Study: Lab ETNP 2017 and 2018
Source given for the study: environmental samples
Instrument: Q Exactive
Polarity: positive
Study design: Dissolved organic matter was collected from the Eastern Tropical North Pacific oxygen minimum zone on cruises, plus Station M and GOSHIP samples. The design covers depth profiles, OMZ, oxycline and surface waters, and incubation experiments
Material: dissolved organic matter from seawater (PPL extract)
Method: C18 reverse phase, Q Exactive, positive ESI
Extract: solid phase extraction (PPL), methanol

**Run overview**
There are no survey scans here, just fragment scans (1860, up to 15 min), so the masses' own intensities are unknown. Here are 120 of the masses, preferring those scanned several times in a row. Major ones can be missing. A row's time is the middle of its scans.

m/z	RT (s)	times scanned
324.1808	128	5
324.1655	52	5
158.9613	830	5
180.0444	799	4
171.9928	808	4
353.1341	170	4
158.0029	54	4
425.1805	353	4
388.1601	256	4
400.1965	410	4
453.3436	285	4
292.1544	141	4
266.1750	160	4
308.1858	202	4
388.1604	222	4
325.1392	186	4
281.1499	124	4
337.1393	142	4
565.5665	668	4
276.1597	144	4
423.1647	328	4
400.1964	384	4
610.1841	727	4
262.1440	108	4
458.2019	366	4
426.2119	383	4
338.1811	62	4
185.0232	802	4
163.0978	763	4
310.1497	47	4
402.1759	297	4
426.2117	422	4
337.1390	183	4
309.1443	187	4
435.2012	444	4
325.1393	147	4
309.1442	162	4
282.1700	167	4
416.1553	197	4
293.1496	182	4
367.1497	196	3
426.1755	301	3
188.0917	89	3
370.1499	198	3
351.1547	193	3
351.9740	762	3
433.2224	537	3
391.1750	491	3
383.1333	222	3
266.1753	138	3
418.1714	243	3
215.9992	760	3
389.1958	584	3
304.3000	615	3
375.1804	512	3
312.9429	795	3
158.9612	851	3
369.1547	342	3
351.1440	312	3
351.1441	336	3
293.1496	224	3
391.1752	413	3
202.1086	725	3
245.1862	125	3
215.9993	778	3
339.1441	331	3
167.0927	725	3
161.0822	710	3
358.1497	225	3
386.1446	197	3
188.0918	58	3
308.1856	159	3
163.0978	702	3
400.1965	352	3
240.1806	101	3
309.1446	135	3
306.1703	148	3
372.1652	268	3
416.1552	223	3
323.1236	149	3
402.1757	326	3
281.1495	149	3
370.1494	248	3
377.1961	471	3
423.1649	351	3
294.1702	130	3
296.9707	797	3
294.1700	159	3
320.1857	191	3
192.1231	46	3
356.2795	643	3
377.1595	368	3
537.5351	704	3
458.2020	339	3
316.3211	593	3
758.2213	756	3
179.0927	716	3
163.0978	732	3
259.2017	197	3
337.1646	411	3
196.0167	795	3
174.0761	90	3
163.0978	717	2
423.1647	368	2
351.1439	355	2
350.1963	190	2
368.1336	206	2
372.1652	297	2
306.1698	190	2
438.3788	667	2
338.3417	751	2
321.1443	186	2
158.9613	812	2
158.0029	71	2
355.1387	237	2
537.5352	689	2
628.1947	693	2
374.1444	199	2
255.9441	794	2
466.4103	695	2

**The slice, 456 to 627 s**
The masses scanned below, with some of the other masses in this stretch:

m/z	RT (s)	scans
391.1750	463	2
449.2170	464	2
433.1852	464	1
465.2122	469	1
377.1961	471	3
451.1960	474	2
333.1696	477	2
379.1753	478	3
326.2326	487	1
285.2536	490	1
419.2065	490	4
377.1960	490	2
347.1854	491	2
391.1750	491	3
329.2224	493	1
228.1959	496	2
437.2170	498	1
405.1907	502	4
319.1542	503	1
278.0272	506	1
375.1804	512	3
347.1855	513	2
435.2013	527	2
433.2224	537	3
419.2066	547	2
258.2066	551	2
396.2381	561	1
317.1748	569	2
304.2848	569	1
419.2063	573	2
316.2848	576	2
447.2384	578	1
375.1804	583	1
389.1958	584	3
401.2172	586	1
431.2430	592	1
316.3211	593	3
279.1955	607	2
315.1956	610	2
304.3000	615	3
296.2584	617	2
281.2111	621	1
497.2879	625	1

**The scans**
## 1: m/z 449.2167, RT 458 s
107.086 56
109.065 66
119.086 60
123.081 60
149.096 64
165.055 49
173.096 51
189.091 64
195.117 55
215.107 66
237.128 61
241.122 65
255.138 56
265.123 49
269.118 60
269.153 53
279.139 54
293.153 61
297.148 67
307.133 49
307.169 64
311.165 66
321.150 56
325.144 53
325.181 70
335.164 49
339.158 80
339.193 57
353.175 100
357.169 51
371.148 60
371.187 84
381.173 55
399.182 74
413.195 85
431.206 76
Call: C24H33O8+; most likely C24H32O8 as [M+H]+. No structure assigned.
Structure candidates for C24H32O8 [M+H]+, most likely first:
  0.11 6-Hydroxychrolactomycin, C=C1C(=O)C2(OC)C(=O)OC34CC(C)C(C(=O)O)=CC3CCCC(C)C(O)C(C)C1OC24
  0.07 COC1=CC(C)C2CC3OC(=O)CC4(O)C(C)=C(OC)C(OC(C)=O)C(C2(C)C1=O)C34C (in silico)
  0.04 Atranone H, CC1=CCC2C(C)(CCC(C)=C3OC(=O)C4C3C1OC4(C)O)OC(=O)C(=O)C2(O)C(C)C
  0.78 not listed
Assigned peaks:
  431.206 C24H31O7+ (H2O lost)
  413.195 C24H29O6+ (2 H2O lost)
  371.148 C21H23O6+
  357.169 C21H25O5+ (C3H8O3 lost)
  353.175 C22H25O4+
  339.158 C21H23O4+
  335.164 C22H23O3+
  311.165 C20H23O3+
  307.169 C21H23O2+
  297.148 C19H21O3+
  269.118 C17H17O3+
  255.138 C17H19O2+
  241.122 C16H17O2+
  237.128 C17H17O+
  215.107 C14H15O2+
  195.117 C15H15+
  189.091 C12H13O2+
  173.096 C12H13O+
  165.055 C9H9O3+
  149.096 C10H13O+
  123.081 C8H11O+
  119.086 C9H11+
  109.065 C7H9O+
  107.086 C8H11+

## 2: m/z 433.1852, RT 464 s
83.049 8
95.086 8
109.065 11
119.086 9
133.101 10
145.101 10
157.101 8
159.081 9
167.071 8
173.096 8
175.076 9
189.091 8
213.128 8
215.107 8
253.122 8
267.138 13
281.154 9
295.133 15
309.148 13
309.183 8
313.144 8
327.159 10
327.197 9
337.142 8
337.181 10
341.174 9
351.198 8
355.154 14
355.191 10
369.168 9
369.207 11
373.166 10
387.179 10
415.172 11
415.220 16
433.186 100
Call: Ion formula probably C23H29O8+.
Structure candidates for C23H28O8 [M+H]+, most likely first:
  0.24 Salvinorin A, COC(=O)C1CC(OC(C)=O)C(=O)C2C1(C)CCC1C(=O)OC(c3ccoc3)CC12C
  0.76 not listed
Assigned peaks:
  433.186 precursor
  387.179 C22H27O6+ (CH2O2 lost)
  373.166 C21H25O6+ (C2H4O2 lost)
  355.191 C22H27O4+ (CH2O4 lost)
  355.154 C21H23O5+ (C2H6O3 lost)
  341.174 C21H25O4+ (C2H4O4 lost)
  337.181 C22H25O3+ (CH4O5 lost)
  327.197 C21H27O3+
  327.159 C20H23O4+
  313.144 C19H21O4+
  309.148 C20H21O3+
  295.133 C19H19O3+
  281.154 C19H21O2+
  267.138 C18H19O2+
  253.122 C17H17O2+
  215.107 C14H15O2+
  213.128 C15H17O+
  189.091 C12H13O2+
  175.076 C11H11O2+
  173.096 C12H13O+
  167.071 C9H11O3+
  159.081 C11H11O+
  157.101 C12H13+
  145.101 C11H13+
  133.101 C10H13+
  119.086 C9H11+
  109.065 C7H9O+
  95.086 C7H11+
  83.049 C5H7O+

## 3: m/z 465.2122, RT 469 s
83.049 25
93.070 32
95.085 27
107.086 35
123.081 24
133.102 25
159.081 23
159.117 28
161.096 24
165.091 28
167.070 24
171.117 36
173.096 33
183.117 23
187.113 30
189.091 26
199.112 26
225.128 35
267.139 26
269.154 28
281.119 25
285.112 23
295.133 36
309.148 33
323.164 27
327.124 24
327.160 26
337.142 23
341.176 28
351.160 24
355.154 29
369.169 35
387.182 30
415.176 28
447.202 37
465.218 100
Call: C24H33O9+; most likely C24H32O9 as [M+H]+. No structure assigned.
Assigned peaks:
  465.218 precursor
  447.202 C24H31O8+ (H2O lost)
  415.176 C23H27O7+
  369.169 C22H25O5+
  355.154 C21H23O5+
  351.160 C22H23O4+
  341.176 C21H25O4+
  327.160 C20H23O4+
  323.164 C21H23O3+
  285.112 C17H17O4+
  269.154 C18H21O2+
  225.128 C16H17O+
  199.112 C14H15O+
  189.091 C12H13O2+
  187.113 C13H15O+
  183.117 C14H15+
  173.096 C12H13O+
  171.117 C13H15+
  167.070 C9H11O3+
  165.091 C10H13O2+
  161.096 C11H13O+
  159.117 C12H15+
  159.081 C11H11O+
  133.102 C10H13+
  123.081 C8H11O+
  107.086 C8H11+
  95.085 C7H11+
  93.070 C7H9+
  83.049 C5H7O+

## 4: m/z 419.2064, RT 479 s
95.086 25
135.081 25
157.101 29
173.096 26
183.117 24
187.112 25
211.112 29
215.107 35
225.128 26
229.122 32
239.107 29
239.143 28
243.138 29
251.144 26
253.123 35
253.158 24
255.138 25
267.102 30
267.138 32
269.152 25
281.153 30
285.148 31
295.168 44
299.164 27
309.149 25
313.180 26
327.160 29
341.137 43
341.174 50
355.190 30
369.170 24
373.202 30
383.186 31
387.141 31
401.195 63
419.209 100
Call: Composition C23H31O7+; not identified further.
Structure candidates for C23H30O7 [M+H]+, most likely first:
  0.15 Picrasin B acetate, COC1=C(C)C2CC(=O)OC3CC4C(C)CC(OC(C)=O)C(=O)C4(C)C(C1=O)C32C
  0.85 not listed
Assigned peaks:
  419.209 precursor
  383.186 C23H27O5+ (2 H2O lost)
  373.202 C22H29O5+ (CH2O2 lost)
  369.170 C22H25O5+
  355.190 C22H27O4+ (CH2O2 + H2O lost)
  327.160 C20H23O4+ (C3H8O3 lost)
  313.180 C20H25O3+
  309.149 C20H21O3+
  299.164 C19H23O3+
  285.148 C18H21O3+
  267.138 C18H19O2+
  255.138 C17H19O2+
  253.158 C18H21O+
  253.123 C17H17O2+
  243.138 C16H19O2+
  239.143 C17H19O+
  239.107 C16H15O2+
  229.122 C15H17O2+
  225.128 C16H17O+
  215.107 C14H15O2+
  211.112 C15H15O+
  187.112 C13H15O+
  183.117 C14H15+
  173.096 C12H13O+
  157.101 C12H13+
  135.081 C9H11O+
  95.086 C7H11+

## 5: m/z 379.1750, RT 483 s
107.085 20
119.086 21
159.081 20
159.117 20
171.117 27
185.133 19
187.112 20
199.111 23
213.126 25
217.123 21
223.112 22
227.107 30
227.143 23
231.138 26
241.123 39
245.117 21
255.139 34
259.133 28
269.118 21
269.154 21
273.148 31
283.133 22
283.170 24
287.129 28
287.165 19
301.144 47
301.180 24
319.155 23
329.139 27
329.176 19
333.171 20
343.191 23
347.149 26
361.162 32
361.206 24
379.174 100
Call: C20H27O7+; most likely C20H26O7 as [M+H]+. No structure assigned.
Assigned peaks:
  379.174 precursor
  347.149 C19H23O6+ (CH4O lost)
  333.171 C19H25O5+ (CH2O2 lost)
  329.139 C19H21O5+
  319.155 C18H23O5+ (C2H4O2 lost)
  301.180 C19H25O3+ (CH2O4 lost)
  301.144 C18H21O4+ (C2H6O3 lost)
  287.165 C18H23O3+ (C2H4O4 lost)
  287.129 C17H19O4+ (C3H8O3 lost)
  283.170 C19H23O2+ (CH4O5 lost)
  283.133 C18H19O3+
  273.148 C17H21O3+
  269.154 C18H21O2+
  269.118 C17H17O3+
  259.133 C16H19O3+
  245.117 C15H17O3+
  241.123 C16H17O2+
  231.138 C15H19O2+
  227.143 C16H19O+
  227.107 C15H15O2+
  217.123 C14H17O2+
  199.111 C14H15O+
  187.112 C13H15O+
  185.133 C14H17+
  171.117 C13H15+
  159.117 C12H15+
  159.081 C11H11O+
  119.086 C9H11+
  107.085 C8H11+

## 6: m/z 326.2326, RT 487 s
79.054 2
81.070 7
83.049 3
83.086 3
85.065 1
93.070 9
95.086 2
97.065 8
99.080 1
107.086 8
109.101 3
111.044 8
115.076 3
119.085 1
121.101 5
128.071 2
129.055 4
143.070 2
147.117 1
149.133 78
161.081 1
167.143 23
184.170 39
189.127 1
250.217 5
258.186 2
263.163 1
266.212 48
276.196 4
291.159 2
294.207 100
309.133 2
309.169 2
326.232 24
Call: Level 3: related to FA 11:1 amide of valine, with +C2H2O (+42.0106 Da). Ion C18H32NO4+, neutral C18H31NO4. The formula is firmer than the structure.
Assigned peaks:
  326.232 precursor
  294.207 C17H28NO3+ (CH4O lost)
  266.212 C16H28NO2+ (C2H4O2 lost)
  167.143 C11H19O+
  149.133 C11H17+
  143.070 C7H11O3+
  128.071 C6H10NO2+
  121.101 C9H13+
  119.085 C9H11+
  109.101 C8H13+
  107.086 C8H11+
  99.080 C6H11O+
  97.065 C6H9O+
  95.086 C7H11+
  93.070 C7H9+
  85.065 C5H9O+
  83.086 C6H11+
  81.070 C6H9+
  79.054 C6H7+

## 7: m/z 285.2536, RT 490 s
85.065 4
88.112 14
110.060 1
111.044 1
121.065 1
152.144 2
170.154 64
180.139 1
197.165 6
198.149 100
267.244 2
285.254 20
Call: Tentatively N,N'-dipentylhexanediamide, CCCCCNC(=O)CCCCC(=O)NCCCCC (C16H32N2O2, [M+H]+). Class: Fatty Acyls.
Structure candidates for C16H32N2O2 [M+H]+, most likely first:
  0.59 N,N'-dipentylhexanediamide, CCCCCNC(=O)CCCCC(=O)NCCCCC
  0.06 N,N'-bis(3-methylbutyl)hexanediamide, CC(C)CCNC(=O)CCCCC(=O)NCCC(C)C
  0.35 not listed
Assigned peaks:
  285.254 precursor
  198.149 C11H20NO2+ (C5H13N lost)
  197.165 C11H21N2O+ (C5H12O lost)
  170.154 C10H20NO+
  88.112 C5H14N+

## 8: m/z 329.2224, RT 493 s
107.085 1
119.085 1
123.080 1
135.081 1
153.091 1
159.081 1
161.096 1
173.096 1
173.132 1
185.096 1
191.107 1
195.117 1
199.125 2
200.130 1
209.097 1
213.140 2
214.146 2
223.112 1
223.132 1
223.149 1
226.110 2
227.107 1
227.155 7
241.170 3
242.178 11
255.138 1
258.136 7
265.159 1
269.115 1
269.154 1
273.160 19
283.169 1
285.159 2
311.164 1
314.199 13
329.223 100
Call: C20H29N2O2+; most likely C20H28N2O2 as [M+H]+. No structure assigned.
Assigned peaks:
  329.223 precursor
  314.199 C19H26N2O2+•
  285.159 C17H21N2O2+ (C3H8 lost)
  283.169 C19H23O2+ (CH6N2 lost)
  273.160 C16H21N2O2+ (C4H8 lost)
  269.154 C18H21O2+ (C2H8N2 lost)
  258.136 C15H18N2O2+•
  242.178 C16H22N2+•
  241.170 C16H21N2+ (C4H8O2 lost)
  227.155 C15H19N2+
  227.107 C15H15O2+
  226.110 C14H14N2O+•
  214.146 C14H18N2+•
  191.107 C12H15O2+
  185.096 C13H13O+
  173.096 C12H13O+
  153.091 C9H13O2+
  135.081 C9H11O+

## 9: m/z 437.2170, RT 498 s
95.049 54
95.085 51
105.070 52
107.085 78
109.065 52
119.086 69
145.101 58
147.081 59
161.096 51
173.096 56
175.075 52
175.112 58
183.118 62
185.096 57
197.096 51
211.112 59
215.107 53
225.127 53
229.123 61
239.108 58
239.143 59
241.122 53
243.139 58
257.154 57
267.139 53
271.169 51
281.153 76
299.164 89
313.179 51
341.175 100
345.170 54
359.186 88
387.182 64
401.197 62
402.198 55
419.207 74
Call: C23H33O8+; most likely C23H32O8 as [M+H]+. No structure assigned. Class: Prenol lipids.
Assigned peaks:
  419.207 C23H31O7+ (H2O lost)
  401.197 C23H29O6+ (2 H2O lost)
  387.182 C22H27O6+
  359.186 C21H27O5+ (C2H6O3 lost)
  345.170 C20H25O5+ (C3H8O3 lost)
  341.175 C21H25O4+
  313.179 C20H25O3+
  299.164 C19H23O3+
  271.169 C18H23O2+
  257.154 C17H21O2+
  243.139 C16H19O2+
  241.122 C16H17O2+
  239.143 C17H19O+
  239.108 C16H15O2+
  229.123 C15H17O2+
  225.127 C16H17O+
  215.107 C14H15O2+
  211.112 C15H15O+
  197.096 C14H13O+
  185.096 C13H13O+
  183.118 C14H15+
  175.112 C12H15O+
  175.075 C11H11O2+
  173.096 C12H13O+
  161.096 C11H13O+
  147.081 C10H11O+
  145.101 C11H13+
  119.086 C9H11+
  109.065 C7H9O+
  107.085 C8H11+
  105.070 C8H9+
  95.085 C7H11+
  95.049 C6H7O+

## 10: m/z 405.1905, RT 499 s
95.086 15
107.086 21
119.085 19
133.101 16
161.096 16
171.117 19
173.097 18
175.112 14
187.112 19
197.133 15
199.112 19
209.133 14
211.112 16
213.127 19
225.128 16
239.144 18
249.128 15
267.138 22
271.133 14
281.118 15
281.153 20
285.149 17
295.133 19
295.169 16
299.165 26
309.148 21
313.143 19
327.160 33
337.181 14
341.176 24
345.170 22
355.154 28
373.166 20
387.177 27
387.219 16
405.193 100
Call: C22H29O7+; most likely C22H28O7 as [M+H]+. No structure assigned.
Assigned peaks:
  405.193 precursor
  355.154 C21H23O5+
  345.170 C20H25O5+ (C2H4O2 lost)
  341.176 C21H25O4+ (CH2O2 + H2O lost)
  327.160 C20H23O4+ (C2H6O3 lost)
  313.143 C19H21O4+ (C3H8O3 lost)
  309.148 C20H21O3+
  299.165 C19H23O3+
  295.169 C20H23O2+
  295.133 C19H19O3+
  285.149 C18H21O3+
  281.153 C19H21O2+
  271.133 C17H19O3+
  267.138 C18H19O2+
  239.144 C17H19O+
  225.128 C16H17O+
  213.127 C15H17O+
  211.112 C15H15O+
  209.133 C16H17+
  199.112 C14H15O+
  197.133 C15H17+
  187.112 C13H15O+
  175.112 C12H15O+
  173.097 C12H13O+
  171.117 C13H15+
  161.096 C11H13O+
  133.101 C10H13+
  119.085 C9H11+
  107.086 C8H11+
  95.086 C7H11+

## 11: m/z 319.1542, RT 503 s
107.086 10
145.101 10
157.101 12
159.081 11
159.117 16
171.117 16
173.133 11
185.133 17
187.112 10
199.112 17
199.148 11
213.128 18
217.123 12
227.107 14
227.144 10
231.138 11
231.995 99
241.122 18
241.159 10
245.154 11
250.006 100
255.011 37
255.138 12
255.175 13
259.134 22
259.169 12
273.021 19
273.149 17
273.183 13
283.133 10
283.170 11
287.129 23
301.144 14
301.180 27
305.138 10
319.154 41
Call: Composition C18H23O5+; not identified further. This scan alone may not settle the call.

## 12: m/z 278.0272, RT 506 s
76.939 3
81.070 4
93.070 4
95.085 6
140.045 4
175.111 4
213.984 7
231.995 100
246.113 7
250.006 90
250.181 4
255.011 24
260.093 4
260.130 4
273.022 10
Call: Likely metal adduct ion.

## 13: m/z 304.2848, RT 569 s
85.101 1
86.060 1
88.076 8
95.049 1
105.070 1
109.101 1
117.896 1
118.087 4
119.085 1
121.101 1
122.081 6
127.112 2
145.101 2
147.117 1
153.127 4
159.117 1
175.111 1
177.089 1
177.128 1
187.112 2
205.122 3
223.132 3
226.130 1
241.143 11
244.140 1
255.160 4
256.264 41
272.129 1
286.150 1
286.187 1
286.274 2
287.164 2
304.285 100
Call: Composition C17H38NO3+; not identified further.
Structure candidates for C17H37NO3 [M+H]+, most likely first:
  0.39 N,N-bis(2-hydroxyethyl)tridecan-1-amine oxide, CCCCCCCCCCCCC[N+]([O-])(CCO)CCO
  0.61 not listed
Assigned peaks:
  304.285 precursor
  286.274 C17H36NO2+ (H2O lost)
  256.264 C16H34NO+ (CH4O2 lost)
  153.127 C10H17O+
  127.112 C8H15O+
  122.081 C4H12NO3+
  118.087 C5H12NO2+
  88.076 C4H10NO+

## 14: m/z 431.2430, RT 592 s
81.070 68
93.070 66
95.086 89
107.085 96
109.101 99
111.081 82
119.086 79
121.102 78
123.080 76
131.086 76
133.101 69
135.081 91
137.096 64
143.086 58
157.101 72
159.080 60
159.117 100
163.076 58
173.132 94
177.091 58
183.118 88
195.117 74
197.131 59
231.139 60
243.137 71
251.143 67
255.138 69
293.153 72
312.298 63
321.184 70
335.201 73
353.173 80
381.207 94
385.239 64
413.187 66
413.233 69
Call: Composition C25H35O6+; not identified further.
Assigned peaks:
  413.233 C25H33O5+ (H2O lost)
  381.207 C24H29O4+
  335.201 C23H27O2+
  255.138 C17H19O2+
  251.143 C18H19O+
  243.137 C16H19O2+
  231.139 C15H19O2+
  195.117 C15H15+
  183.118 C14H15+
  177.091 C11H13O2+
  173.132 C13H17+
  163.076 C10H11O2+
  159.117 C12H15+
  159.080 C11H11O+
  157.101 C12H13+
  143.086 C11H11+
  137.096 C9H13O+
  135.081 C9H11O+
  133.101 C10H13+
  131.086 C10H11+
  123.080 C8H11O+
  121.102 C9H13+
  119.086 C9H11+
  111.081 C7H11O+
  109.101 C8H13+
  107.085 C8H11+
  95.086 C7H11+
  93.070 C7H9+
  81.070 C6H9+

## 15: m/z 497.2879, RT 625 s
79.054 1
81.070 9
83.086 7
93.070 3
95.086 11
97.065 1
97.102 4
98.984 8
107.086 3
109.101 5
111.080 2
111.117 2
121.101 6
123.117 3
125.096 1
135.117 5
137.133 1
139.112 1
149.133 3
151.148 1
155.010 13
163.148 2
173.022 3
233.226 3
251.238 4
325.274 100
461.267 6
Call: C23H46O9P+; most likely C23H45O9P as [M+H]+. No structure assigned. Class: Glycerophospholipids.
Assigned peaks:
  461.267 C23H42O7P+ (2 H2O lost)
  325.274 C20H37O3+
  155.010 C3H8O5P+
  135.117 C10H15+
  121.101 C9H13+
  109.101 C8H13+
  98.984 H4O4P+
  95.086 C7H11+
  83.086 C6H11+
  81.070 C6H9+

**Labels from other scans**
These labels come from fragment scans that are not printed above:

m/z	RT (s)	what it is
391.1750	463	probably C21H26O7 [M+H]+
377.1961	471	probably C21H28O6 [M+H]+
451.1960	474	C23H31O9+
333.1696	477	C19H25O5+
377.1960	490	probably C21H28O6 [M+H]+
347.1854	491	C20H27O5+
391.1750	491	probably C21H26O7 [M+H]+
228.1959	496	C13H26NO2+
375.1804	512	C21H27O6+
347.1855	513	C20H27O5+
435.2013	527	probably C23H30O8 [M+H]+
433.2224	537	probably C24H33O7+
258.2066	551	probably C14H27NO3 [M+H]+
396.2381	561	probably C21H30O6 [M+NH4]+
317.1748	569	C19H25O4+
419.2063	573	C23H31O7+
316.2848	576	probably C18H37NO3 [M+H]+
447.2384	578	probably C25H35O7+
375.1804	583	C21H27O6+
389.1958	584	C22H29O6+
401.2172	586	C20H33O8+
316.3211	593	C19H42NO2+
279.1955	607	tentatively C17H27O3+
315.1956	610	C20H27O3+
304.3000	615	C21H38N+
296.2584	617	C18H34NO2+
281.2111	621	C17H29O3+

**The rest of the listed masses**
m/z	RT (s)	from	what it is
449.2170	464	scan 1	probably C24H32O8 [M+H]+
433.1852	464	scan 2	tentatively C23H29O8+
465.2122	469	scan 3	probably C24H32O9 [M+H]+
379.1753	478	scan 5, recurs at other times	probably C20H26O7 [M+H]+ (perhaps background, or a peak's tail)
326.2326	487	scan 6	C18H32NO4+
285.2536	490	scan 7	tentatively N,N'-dipentylhexanediamide, C16H32N2O2 [M+H]+, usually a lab contaminant
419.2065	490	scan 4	C23H31O7+
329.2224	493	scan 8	probably C20H28N2O2 [M+H]+
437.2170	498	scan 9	probably C23H32O8 [M+H]+
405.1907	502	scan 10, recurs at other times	probably C22H28O7 [M+H]+ (perhaps background, or a peak's tail)
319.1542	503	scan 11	probably C18H23O5+
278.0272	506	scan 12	probably a metal adduct ion
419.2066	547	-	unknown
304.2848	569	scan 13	C17H38NO3+
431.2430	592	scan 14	C25H35O6+
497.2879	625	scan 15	probably C23H45O9P [M+H]+